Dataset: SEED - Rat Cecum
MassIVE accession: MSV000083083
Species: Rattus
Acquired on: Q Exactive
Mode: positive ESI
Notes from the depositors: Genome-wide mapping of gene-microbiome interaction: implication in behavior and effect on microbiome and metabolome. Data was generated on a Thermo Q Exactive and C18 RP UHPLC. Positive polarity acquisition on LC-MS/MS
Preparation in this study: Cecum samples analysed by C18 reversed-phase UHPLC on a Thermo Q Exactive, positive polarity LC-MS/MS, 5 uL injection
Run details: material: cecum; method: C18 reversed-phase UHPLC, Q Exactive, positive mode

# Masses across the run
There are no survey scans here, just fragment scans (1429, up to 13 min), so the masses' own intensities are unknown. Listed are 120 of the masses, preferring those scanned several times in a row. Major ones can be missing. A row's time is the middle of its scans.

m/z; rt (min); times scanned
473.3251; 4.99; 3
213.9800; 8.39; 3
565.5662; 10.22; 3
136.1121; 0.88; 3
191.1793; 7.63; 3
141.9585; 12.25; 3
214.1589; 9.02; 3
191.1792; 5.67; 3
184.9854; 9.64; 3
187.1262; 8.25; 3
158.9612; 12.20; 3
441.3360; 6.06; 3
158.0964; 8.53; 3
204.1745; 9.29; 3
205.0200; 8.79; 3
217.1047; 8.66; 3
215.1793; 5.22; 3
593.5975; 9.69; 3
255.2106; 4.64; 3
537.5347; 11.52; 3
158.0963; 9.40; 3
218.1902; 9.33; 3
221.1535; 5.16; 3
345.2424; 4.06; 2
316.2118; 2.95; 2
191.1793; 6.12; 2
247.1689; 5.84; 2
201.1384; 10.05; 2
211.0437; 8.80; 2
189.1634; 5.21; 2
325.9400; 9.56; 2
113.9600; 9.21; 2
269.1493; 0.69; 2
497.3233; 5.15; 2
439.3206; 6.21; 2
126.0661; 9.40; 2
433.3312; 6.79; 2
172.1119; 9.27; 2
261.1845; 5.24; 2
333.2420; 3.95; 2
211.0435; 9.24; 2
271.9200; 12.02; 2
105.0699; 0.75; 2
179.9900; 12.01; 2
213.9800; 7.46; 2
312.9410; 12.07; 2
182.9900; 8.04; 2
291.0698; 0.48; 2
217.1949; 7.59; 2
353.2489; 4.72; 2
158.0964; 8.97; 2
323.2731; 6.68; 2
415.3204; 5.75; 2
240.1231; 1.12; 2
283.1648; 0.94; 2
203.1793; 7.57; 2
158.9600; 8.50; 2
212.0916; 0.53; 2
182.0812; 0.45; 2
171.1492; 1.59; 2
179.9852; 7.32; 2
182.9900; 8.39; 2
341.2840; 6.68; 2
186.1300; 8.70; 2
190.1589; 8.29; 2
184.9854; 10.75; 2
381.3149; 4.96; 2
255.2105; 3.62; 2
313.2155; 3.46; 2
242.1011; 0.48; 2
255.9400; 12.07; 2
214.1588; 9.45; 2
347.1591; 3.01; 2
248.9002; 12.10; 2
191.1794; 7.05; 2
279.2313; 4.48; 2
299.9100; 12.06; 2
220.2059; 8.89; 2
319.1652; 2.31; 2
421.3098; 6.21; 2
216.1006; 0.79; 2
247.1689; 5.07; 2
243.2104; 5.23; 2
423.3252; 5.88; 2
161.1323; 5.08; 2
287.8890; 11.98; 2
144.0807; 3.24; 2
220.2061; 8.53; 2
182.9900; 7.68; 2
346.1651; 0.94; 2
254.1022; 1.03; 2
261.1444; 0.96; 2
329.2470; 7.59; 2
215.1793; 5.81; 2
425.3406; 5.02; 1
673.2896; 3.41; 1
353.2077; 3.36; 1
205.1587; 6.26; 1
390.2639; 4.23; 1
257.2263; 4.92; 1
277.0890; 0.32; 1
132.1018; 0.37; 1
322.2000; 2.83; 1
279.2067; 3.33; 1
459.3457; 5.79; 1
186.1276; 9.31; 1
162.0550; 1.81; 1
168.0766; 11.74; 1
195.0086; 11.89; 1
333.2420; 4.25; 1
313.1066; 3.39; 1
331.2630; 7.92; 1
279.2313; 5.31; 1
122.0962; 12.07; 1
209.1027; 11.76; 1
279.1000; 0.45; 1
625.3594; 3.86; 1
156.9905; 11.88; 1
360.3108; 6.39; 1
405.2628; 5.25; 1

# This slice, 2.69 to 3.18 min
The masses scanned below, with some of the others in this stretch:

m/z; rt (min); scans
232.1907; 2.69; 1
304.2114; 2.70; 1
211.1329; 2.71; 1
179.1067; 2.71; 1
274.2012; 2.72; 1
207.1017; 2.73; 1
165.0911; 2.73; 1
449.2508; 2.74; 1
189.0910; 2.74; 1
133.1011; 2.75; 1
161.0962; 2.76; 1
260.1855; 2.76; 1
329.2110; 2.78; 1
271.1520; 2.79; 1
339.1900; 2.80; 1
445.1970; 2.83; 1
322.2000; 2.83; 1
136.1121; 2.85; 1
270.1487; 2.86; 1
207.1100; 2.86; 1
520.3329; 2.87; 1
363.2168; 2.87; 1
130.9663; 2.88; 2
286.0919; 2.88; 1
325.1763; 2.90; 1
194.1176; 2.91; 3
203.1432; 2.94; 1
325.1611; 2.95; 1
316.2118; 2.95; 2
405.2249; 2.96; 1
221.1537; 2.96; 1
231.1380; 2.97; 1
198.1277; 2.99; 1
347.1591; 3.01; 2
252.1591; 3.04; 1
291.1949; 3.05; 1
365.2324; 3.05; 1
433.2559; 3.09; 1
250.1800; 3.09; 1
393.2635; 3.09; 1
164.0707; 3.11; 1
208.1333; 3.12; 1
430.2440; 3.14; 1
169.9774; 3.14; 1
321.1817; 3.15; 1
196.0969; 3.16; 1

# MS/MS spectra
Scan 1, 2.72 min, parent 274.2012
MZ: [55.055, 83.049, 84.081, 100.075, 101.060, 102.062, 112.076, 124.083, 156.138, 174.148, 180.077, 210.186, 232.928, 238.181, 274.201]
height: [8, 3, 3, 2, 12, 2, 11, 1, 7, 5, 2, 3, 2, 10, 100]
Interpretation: Likely formula C14H27NO4 ([M+H]+, ion C14H28NO4+). (p = 0.99).
Peak formulas, by exact mass: 55.055: C4H7+; 83.049: C5H7O+; 84.081: C5H10N+; 100.075: C5H10NO+; 101.060: C5H9O2+; 112.076: C6H10NO+; 156.138: C9H18NO+; 174.148: C9H20NO2+; 274.201: C14H28NO4+ (precursor)
Possible structures for C14H27NO4 [M+H]+ (probability): O=C(O)CCCCCCCCNCCCCC(=O)O (in silico) 0.16; something else 0.84

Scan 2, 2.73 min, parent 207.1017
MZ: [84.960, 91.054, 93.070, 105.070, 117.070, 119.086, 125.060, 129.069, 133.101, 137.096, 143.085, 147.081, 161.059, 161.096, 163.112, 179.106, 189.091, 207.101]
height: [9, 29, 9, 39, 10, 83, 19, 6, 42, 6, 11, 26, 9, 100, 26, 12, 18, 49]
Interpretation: Composition C12H15O3+; not identified further. (p = 1.00).
Peak formulas, by exact mass: 91.054: C7H7+; 93.070: C7H9+; 105.070: C8H9+; 117.070: C9H9+; 119.086: C9H11+; 125.060: C7H9O2+; 129.069: C10H9+; 133.101: C10H13+; 137.096: C9H13O+; 143.085: C11H11+; 147.081: C10H11O+; 161.059: C10H9O2+; 161.096: C11H13O+; 163.112: C11H15O+; 179.106: C11H15O2+; 189.091: C12H13O2+; 207.101: C12H15O3+ (precursor)

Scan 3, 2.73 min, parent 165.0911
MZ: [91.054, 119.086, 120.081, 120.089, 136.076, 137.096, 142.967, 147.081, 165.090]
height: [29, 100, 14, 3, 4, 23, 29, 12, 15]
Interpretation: Level 4: C10H13O2+.
Peak formulas, by exact mass: 91.054: C7H7+; 119.086: C9H11+; 137.096: C9H13O+; 147.081: C10H11O+; 165.090: C10H13O2+ (precursor)

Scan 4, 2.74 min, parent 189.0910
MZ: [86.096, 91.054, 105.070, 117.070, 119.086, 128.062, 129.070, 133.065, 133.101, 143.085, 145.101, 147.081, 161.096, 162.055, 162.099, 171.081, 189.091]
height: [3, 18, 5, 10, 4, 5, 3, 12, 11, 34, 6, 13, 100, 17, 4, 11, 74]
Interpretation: Composition C12H13O2+; not identified further. (p = 1.00).
Peak formulas, by exact mass: 91.054: C7H7+; 105.070: C8H9+; 117.070: C9H9+; 133.065: C9H9O+; 133.101: C10H13+; 143.085: C11H11+; 145.101: C11H13+; 147.081: C10H11O+; 161.096: C11H13O+; 171.081: C12H11O+; 189.091: C12H13O2+ (precursor)

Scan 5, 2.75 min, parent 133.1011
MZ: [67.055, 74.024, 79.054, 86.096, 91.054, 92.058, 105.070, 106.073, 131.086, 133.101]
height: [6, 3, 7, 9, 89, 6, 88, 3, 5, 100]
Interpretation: Formula only (level 4): ion C10H13+; adduct uncertain.
Peak formulas, by exact mass: 67.055: C5H7+; 79.054: C6H7+; 91.054: C7H7+; 105.070: C8H9+; 133.101: C10H13+ (precursor)

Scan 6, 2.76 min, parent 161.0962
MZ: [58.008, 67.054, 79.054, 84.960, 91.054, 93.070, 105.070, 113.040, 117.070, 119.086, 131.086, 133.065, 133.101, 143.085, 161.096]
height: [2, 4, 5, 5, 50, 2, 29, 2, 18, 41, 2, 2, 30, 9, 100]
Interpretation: Composition C11H13O+; not identified further. (p = 1.00).
Peak formulas, by exact mass: 67.054: C5H7+; 79.054: C6H7+; 91.054: C7H7+; 93.070: C7H9+; 105.070: C8H9+; 117.070: C9H9+; 119.086: C9H11+; 131.086: C10H11+; 133.065: C9H9O+; 133.101: C10H13+; 143.085: C11H11+; 161.096: C11H13O+ (precursor)

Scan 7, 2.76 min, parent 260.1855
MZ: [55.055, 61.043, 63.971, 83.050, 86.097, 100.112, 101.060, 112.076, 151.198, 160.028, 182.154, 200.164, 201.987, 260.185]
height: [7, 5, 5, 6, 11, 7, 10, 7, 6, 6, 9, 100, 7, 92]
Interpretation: Composition C13H26NO4+; not identified further. (p = 0.99).
Peak formulas, by exact mass: 55.055: C4H7+; 83.050: C5H7O+; 86.097: C5H12N+; 100.112: C6H14N+; 101.060: C5H9O2+; 112.076: C6H10NO+; 182.154: C11H20NO+; 200.164: C11H22NO2+; 260.185: C13H26NO4+ (precursor)

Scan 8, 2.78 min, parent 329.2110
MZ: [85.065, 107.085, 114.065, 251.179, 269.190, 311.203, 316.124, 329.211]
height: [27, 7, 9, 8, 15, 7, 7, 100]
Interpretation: Likely formula C21H28O3 ([M+H]+, ion C21H29O3+). (p = 0.95).
Peak formulas, by exact mass: 85.065: C5H9O+; 107.085: C8H11+; 251.179: C19H23+; 269.190: C19H25O+; 329.211: C21H29O3+ (precursor)
Possible structures for C21H28O3 [M+H]+ (probability): 11-Ketoprogesterone, CC(=O)C1CCC2C3CCC4=CC(=O)CCC4(C)C3C(=O)CC12C 0.46; CC(=O)C1CCC2C3C(=O)C=C4C=C(O)CCC4(C)C3CCC12C 0.08; 9,11alpha-epoxypregn-4-ene-3,20-dione, CC(=O)C1CCC2C3CCC4=CC(=O)CCC4(C)C34OC4CC12C 0.06; something else 0.40

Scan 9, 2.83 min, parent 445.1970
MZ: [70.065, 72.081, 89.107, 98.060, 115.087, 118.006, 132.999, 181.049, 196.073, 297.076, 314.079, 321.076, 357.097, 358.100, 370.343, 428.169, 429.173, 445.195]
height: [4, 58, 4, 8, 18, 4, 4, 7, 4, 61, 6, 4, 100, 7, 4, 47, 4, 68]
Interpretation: The ion is best explained as C23H29N2O7+.
Peak formulas, by exact mass: 72.081: C4H10N+; 89.107: C4H13N2+; 98.060: C5H8NO+; 115.087: C5H11N2O+; 181.049: C9H9O4+; 297.076: C17H13O5+; 357.097: C19H17O7+; 428.169: C23H26NO7+; 445.195: C23H29N2O7+ (precursor)

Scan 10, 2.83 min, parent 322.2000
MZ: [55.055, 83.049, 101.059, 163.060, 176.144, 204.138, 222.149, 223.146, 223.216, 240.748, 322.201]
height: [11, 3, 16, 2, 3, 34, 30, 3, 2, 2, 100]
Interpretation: Composition C18H28NO4+; not identified further. (p = 1.00).
Peak formulas, by exact mass: 55.055: C4H7+; 83.049: C5H7O+; 101.059: C5H9O2+; 176.144: C12H18N+; 204.138: C13H18NO+; 222.149: C13H20NO2+; 322.201: C18H28NO4+ (precursor)

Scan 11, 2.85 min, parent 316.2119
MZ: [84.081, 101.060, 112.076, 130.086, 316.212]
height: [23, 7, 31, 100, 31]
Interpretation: Likely formula C16H29NO5 ([M+H]+, ion C16H30NO5+). (p = 0.73).
Peak formulas, by exact mass: 84.081: C5H10N+; 101.060: C5H9O2+; 112.076: C6H10NO+; 130.086: C6H12NO2+; 316.212: C16H30NO5+ (precursor)

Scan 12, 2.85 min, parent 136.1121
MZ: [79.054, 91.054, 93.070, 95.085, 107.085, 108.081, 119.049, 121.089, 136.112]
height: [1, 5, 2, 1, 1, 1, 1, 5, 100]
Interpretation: Composition C9H14N+; not identified further. (p = 1.00).
Peak formulas, by exact mass: 79.054: C6H7+; 91.054: C7H7+; 93.070: C7H9+; 95.085: C7H11+; 107.085: C8H11+; 108.081: C7H10N+; 121.089: C8H11N+•; 136.112: C9H14N+ (precursor)

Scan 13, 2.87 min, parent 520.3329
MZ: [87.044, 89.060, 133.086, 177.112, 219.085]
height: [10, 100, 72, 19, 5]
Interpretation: undecaethylene glycol, OCCOCCOCCOCCOCCOCCOCCOCCOCCOCCOCCO; C22H46O12, [M+NH4]+. No standard was run. (p = 0.96).
Peak formulas, by exact mass: 87.044: C4H7O2+; 89.060: C4H9O2+ (piece *CCOCCO); 133.086: C6H13O3+ (piece *CCOCCOCCO); 177.112: C8H17O4+ (piece *CCOCCOCCOCCO); 219.085: C9H15O6+
Possible structures for C22H46O12 [M+NH4]+ (probability): undecaethylene glycol, OCCOCCOCCOCCOCCOCCOCCOCCOCCOCCOCCO 0.96; something else 0.04

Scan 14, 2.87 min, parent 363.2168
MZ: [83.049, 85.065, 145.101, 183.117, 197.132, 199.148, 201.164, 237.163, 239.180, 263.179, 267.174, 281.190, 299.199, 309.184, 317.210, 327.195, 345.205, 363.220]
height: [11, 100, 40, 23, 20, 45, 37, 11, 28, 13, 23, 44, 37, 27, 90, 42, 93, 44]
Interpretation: Likely formula C21H30O5 ([M+H]+, ion C21H31O5+). (p = 0.91).
Peak formulas, by exact mass: 83.049: C5H7O+; 85.065: C5H9O+; 145.101: C11H13+; 183.117: C14H15+; 197.132: C15H17+; 199.148: C15H19+; 201.164: C15H21+; 237.163: C18H21+; 239.180: C18H23+; 263.179: C20H23+; 267.174: C19H23O+; 281.190: C20H25O+; 299.199: C20H27O2+; 309.184: C21H25O2+; 317.210: C20H29O3+; 327.195: C21H27O3+; 345.205: C21H29O4+; 363.220: C21H31O5+ (precursor)
Possible structures for C21H30O5 [M+H]+ (probability): 5beta-Dihydroaldosterone, CC12CCC(=O)CC1CCC1C2C(O)CC2(C=O)C(C(=O)CO)CCC12 0.10; CC(=O)C1CCC2C3CCC4CC(=O)CCC4(C)C3C(O)CC12C(=O)O 0.05; something else 0.85

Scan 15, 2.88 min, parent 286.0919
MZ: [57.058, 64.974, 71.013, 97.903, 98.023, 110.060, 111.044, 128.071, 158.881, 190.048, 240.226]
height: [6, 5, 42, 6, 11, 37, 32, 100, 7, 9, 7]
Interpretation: Composition C12H16NO7+; not identified further. (p = 1.00).
Peak formulas, by exact mass: 71.013: C3H3O2+; 98.023: C4H4NO2+; 110.060: C6H8NO+; 111.044: C6H7O2+; 128.071: C6H10NO2+

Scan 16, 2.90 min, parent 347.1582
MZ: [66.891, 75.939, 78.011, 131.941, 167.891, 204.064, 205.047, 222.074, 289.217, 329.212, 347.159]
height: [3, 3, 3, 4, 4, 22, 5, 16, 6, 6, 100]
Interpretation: Likely formula C16H24N2O5 ([M+Na]+, ion C16H24N2NaO5+). This scan alone may not settle the call. (p = 0.84).
Peak formulas, by exact mass: 204.064: C9H11NNaO3+; 205.047: C9H10NaO4+; 222.074: C9H13NNaO4+; 347.159: C16H24N2NaO5+ (precursor)

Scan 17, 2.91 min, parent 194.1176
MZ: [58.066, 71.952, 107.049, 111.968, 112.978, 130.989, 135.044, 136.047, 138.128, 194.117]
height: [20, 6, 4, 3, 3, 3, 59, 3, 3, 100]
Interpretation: Tentatively (4-carboxyphenyl)methyl-trimethylazanium, C[N+](C)(C)Cc1ccc(C(=O)O)cc1 (C11H16NO2, [M]+). (p = 0.57).
Peak formulas, by exact mass: 58.066: C3H8N+; 107.049: C7H7O+; 135.044: C8H7O2+; 138.128: C9H16N+; 194.117: C11H16NO2+ (precursor)
Possible structures for C11H16NO2 [M]+ (probability): (4-carboxyphenyl)methyl-trimethylazanium, C[N+](C)(C)Cc1ccc(C(=O)O)cc1 0.57; (3-carboxyphenyl)methyl-trimethylazanium, C[N+](C)(C)Cc1cccc(C(=O)O)c1 0.06; something else 0.37

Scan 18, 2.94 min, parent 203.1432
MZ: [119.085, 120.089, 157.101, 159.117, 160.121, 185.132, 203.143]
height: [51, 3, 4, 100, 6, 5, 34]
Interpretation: Composition C14H19O+; not identified further. Possibly formed in the source. (p = 0.99).
Peak formulas, by exact mass: 119.085: C9H11+; 157.101: C12H13+; 159.117: C12H15+; 185.132: C14H17+; 203.143: C14H19O+ (precursor)

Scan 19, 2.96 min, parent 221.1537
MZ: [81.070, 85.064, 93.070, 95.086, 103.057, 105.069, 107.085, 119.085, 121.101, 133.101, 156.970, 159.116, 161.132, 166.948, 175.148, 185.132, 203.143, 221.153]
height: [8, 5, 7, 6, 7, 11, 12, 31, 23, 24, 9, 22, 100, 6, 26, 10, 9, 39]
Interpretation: Likely formula C14H20O2 ([M+H]+, ion C14H21O2+). (p = 0.83).
Peak formulas, by exact mass: 81.070: C6H9+; 85.064: C5H9O+; 93.070: C7H9+; 95.086: C7H11+; 105.069: C8H9+; 107.085: C8H11+; 119.085: C9H11+; 121.101: C9H13+; 133.101: C10H13+; 159.116: C12H15+; 161.132: C12H17+; 175.148: C13H19+; 185.132: C14H17+; 203.143: C14H19O+; 221.153: C14H21O2+ (precursor)

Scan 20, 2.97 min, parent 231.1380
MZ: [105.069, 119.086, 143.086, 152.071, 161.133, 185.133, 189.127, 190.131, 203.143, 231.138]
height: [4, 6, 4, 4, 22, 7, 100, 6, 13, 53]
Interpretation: Composition C15H19O2+; not identified further. (p = 1.00).
Peak formulas, by exact mass: 105.069: C8H9+; 119.086: C9H11+; 161.133: C12H17+; 185.133: C14H17+; 189.127: C13H17O+; 203.143: C14H19O+; 231.138: C15H19O2+ (precursor)

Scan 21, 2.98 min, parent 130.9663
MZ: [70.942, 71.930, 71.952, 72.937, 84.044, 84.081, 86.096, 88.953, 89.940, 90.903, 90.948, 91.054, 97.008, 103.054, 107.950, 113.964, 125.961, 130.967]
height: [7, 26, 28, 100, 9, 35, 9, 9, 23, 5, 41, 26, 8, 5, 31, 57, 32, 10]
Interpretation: Reads as inorganic or metal-containing ion. (p = 0.80)

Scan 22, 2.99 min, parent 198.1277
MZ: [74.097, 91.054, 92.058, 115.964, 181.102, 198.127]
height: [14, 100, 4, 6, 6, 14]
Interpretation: Composition C14H16N+; not identified further. (p = 1.00). Class: Benzene and substituted derivatives.
Peak formulas, by exact mass: 91.054: C7H7+; 181.102: C14H13+; 198.127: C14H16N+ (precursor)

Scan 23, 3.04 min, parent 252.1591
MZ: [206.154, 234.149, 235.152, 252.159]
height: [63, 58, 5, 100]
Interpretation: Likely formula C14H21NO3 ([M+H]+, ion C14H22NO3+). (p = 0.93).
Peak formulas, by exact mass: 206.154: C13H20NO+; 234.149: C14H20NO2+; 252.159: C14H22NO3+ (precursor)
Possible structures for C14H21NO3 [M+H]+ (probability): CC(C)CC(NCCc1ccc(O)cc1)C(=O)O 0.10; 8-(5-hydroxy-6-methyl-2-pyridinyl)octanoic acid, Cc1nc(CCCCCCCC(=O)O)ccc1O 0.06; 2-[(2-hydroxy-2-phenylethyl)amino]-4-methylpentanoic acid, CC(C)CC(NCC(O)c1ccccc1)C(=O)O 0.05; something else 0.79

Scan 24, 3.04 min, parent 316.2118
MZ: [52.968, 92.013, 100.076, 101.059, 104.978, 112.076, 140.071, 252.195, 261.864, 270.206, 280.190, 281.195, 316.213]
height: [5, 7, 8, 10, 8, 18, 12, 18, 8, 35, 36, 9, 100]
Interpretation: Likely formula C16H29NO5 ([M+H]+, ion C16H30NO5+). (p = 0.83).
Peak formulas, by exact mass: 100.076: C5H10NO+; 101.059: C5H9O2+; 112.076: C6H10NO+; 140.071: C7H10NO2+; 252.195: C15H26NO2+; 270.206: C15H28NO3+; 280.190: C16H26NO3+; 316.213: C16H30NO5+ (precursor)

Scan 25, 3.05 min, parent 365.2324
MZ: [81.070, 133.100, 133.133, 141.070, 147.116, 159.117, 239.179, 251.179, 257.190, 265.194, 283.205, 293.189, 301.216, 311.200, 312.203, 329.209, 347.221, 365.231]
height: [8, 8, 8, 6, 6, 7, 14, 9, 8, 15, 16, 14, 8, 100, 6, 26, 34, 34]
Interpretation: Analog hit: a known compound | CC(CCC(=O)O)C1CCC2C3C(=O)C(O)C4CC(O)CCC4(C)C3CCC12C | [M+H]+ | delta -42.0470 | -C3H6. 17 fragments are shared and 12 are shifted. So [M+H]+ of C21H32O5. The link is tentative.
Peak formulas, by exact mass: 81.070: C6H9+; 133.100: C10H13+; 141.070: C11H9+; 147.116: C11H15+; 159.117: C12H15+; 239.179: C18H23+; 251.179: C19H23+; 265.194: C20H25+; 293.189: C21H25O+; 301.216: C20H29O2+; 311.200: C21H27O2+; 347.221: C21H31O4+; 365.231: C21H33O5+ (precursor)

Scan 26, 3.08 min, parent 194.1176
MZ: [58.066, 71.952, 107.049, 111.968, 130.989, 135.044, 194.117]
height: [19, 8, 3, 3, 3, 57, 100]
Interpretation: Likely formula C11H16NO2 ([M]+, ion C11H16NO2+). (p = 0.81).
Peak formulas, by exact mass: 58.066: C3H8N+; 107.049: C7H7O+; 135.044: C8H7O2+; 194.117: C11H16NO2+ (precursor)
Possible structures for C11H16NO2 [M]+ (probability): (4-carboxyphenyl)methyl-trimethylazanium, C[N+](C)(C)Cc1ccc(C(=O)O)cc1 0.48; (3-carboxyphenyl)methyl-trimethylazanium, C[N+](C)(C)Cc1cccc(C(=O)O)c1 0.03; something else 0.49

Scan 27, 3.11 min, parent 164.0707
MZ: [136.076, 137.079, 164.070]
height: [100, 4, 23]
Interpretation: Tentative composition C9H10NO2+. This scan alone may not settle the call. (p = 0.82).
Peak formulas, by exact mass: 136.076: C8H10NO+; 164.070: C9H10NO2+ (precursor)
Possible structures for C9H11NO3 [M+H-H2O]+ (probability): Tyrosine, NC(Cc1ccc(O)cc1)C(=O)O 0.22; something else 0.78

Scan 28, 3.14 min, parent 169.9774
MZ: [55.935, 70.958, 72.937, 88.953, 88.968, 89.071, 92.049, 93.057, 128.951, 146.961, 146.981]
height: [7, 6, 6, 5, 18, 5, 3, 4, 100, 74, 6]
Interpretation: Reads as inorganic or metal-containing ion. (p = 0.80)

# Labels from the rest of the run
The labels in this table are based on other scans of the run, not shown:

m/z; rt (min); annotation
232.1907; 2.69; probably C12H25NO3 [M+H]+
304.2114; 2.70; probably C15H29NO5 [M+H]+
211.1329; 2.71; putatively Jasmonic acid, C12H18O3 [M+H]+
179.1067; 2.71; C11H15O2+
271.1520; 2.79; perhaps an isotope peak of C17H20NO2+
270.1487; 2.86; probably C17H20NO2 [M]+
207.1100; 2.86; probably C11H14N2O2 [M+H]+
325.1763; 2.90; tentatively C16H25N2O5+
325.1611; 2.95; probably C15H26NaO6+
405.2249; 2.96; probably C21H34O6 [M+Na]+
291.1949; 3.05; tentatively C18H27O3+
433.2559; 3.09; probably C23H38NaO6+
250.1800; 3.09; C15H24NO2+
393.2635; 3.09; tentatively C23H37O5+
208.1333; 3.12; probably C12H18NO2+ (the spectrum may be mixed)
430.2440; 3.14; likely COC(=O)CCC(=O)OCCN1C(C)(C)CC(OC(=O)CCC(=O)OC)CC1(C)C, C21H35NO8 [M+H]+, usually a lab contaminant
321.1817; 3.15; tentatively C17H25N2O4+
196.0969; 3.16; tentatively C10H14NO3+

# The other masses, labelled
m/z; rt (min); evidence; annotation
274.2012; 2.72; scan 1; probably C14H27NO4 [M+H]+
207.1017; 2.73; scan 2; C12H15O3+
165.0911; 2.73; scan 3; C10H13O2+
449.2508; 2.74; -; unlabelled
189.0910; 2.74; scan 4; C12H13O2+
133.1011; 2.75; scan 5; C10H13+
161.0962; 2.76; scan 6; C11H13O+
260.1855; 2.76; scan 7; C13H26NO4+
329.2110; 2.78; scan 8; probably C21H28O3 [M+H]+
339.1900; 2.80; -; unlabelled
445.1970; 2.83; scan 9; C23H29N2O7+
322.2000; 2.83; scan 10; C18H28NO4+
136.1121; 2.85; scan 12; C9H14N+
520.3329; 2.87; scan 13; undecaethylene glycol, C22H46O12 [M+NH4]+, usually a lab contaminant
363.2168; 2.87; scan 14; probably C21H30O5 [M+H]+
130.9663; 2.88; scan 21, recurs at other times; probably an inorganic or metal-containing ion (perhaps background, or a peak's tail)
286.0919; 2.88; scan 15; C12H16NO7+
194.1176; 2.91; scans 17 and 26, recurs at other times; tentatively (4-carboxyphenyl)methyl-trimethylazanium, C11H16NO2 [M]+, usually a lab contaminant (perhaps background, or a peak's tail)
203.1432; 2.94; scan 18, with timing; probably [M+H-H2O]+ of the molecule that gives 221.1537 (C14H20O2)
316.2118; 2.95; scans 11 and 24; probably C16H29NO5 [M+H]+
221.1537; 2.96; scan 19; probably C14H20O2 [M+H]+
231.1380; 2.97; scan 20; C15H19O2+
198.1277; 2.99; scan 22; C14H16N+
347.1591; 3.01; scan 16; probably C16H24N2O5 [M+Na]+
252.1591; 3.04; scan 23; probably C14H21NO3 [M+H]+
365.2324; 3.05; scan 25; probably C21H32O5 [M+H]+
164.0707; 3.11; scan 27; tentatively C9H10NO2+
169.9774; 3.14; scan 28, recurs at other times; probably an inorganic or metal-containing ion (perhaps background, or a peak's tail)

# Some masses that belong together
- At 2.96 min, 2 masses probably come from one molecule, C14H20O2: 221.1537 [M+H]+ and 203.1432 [M+H-H2O]+.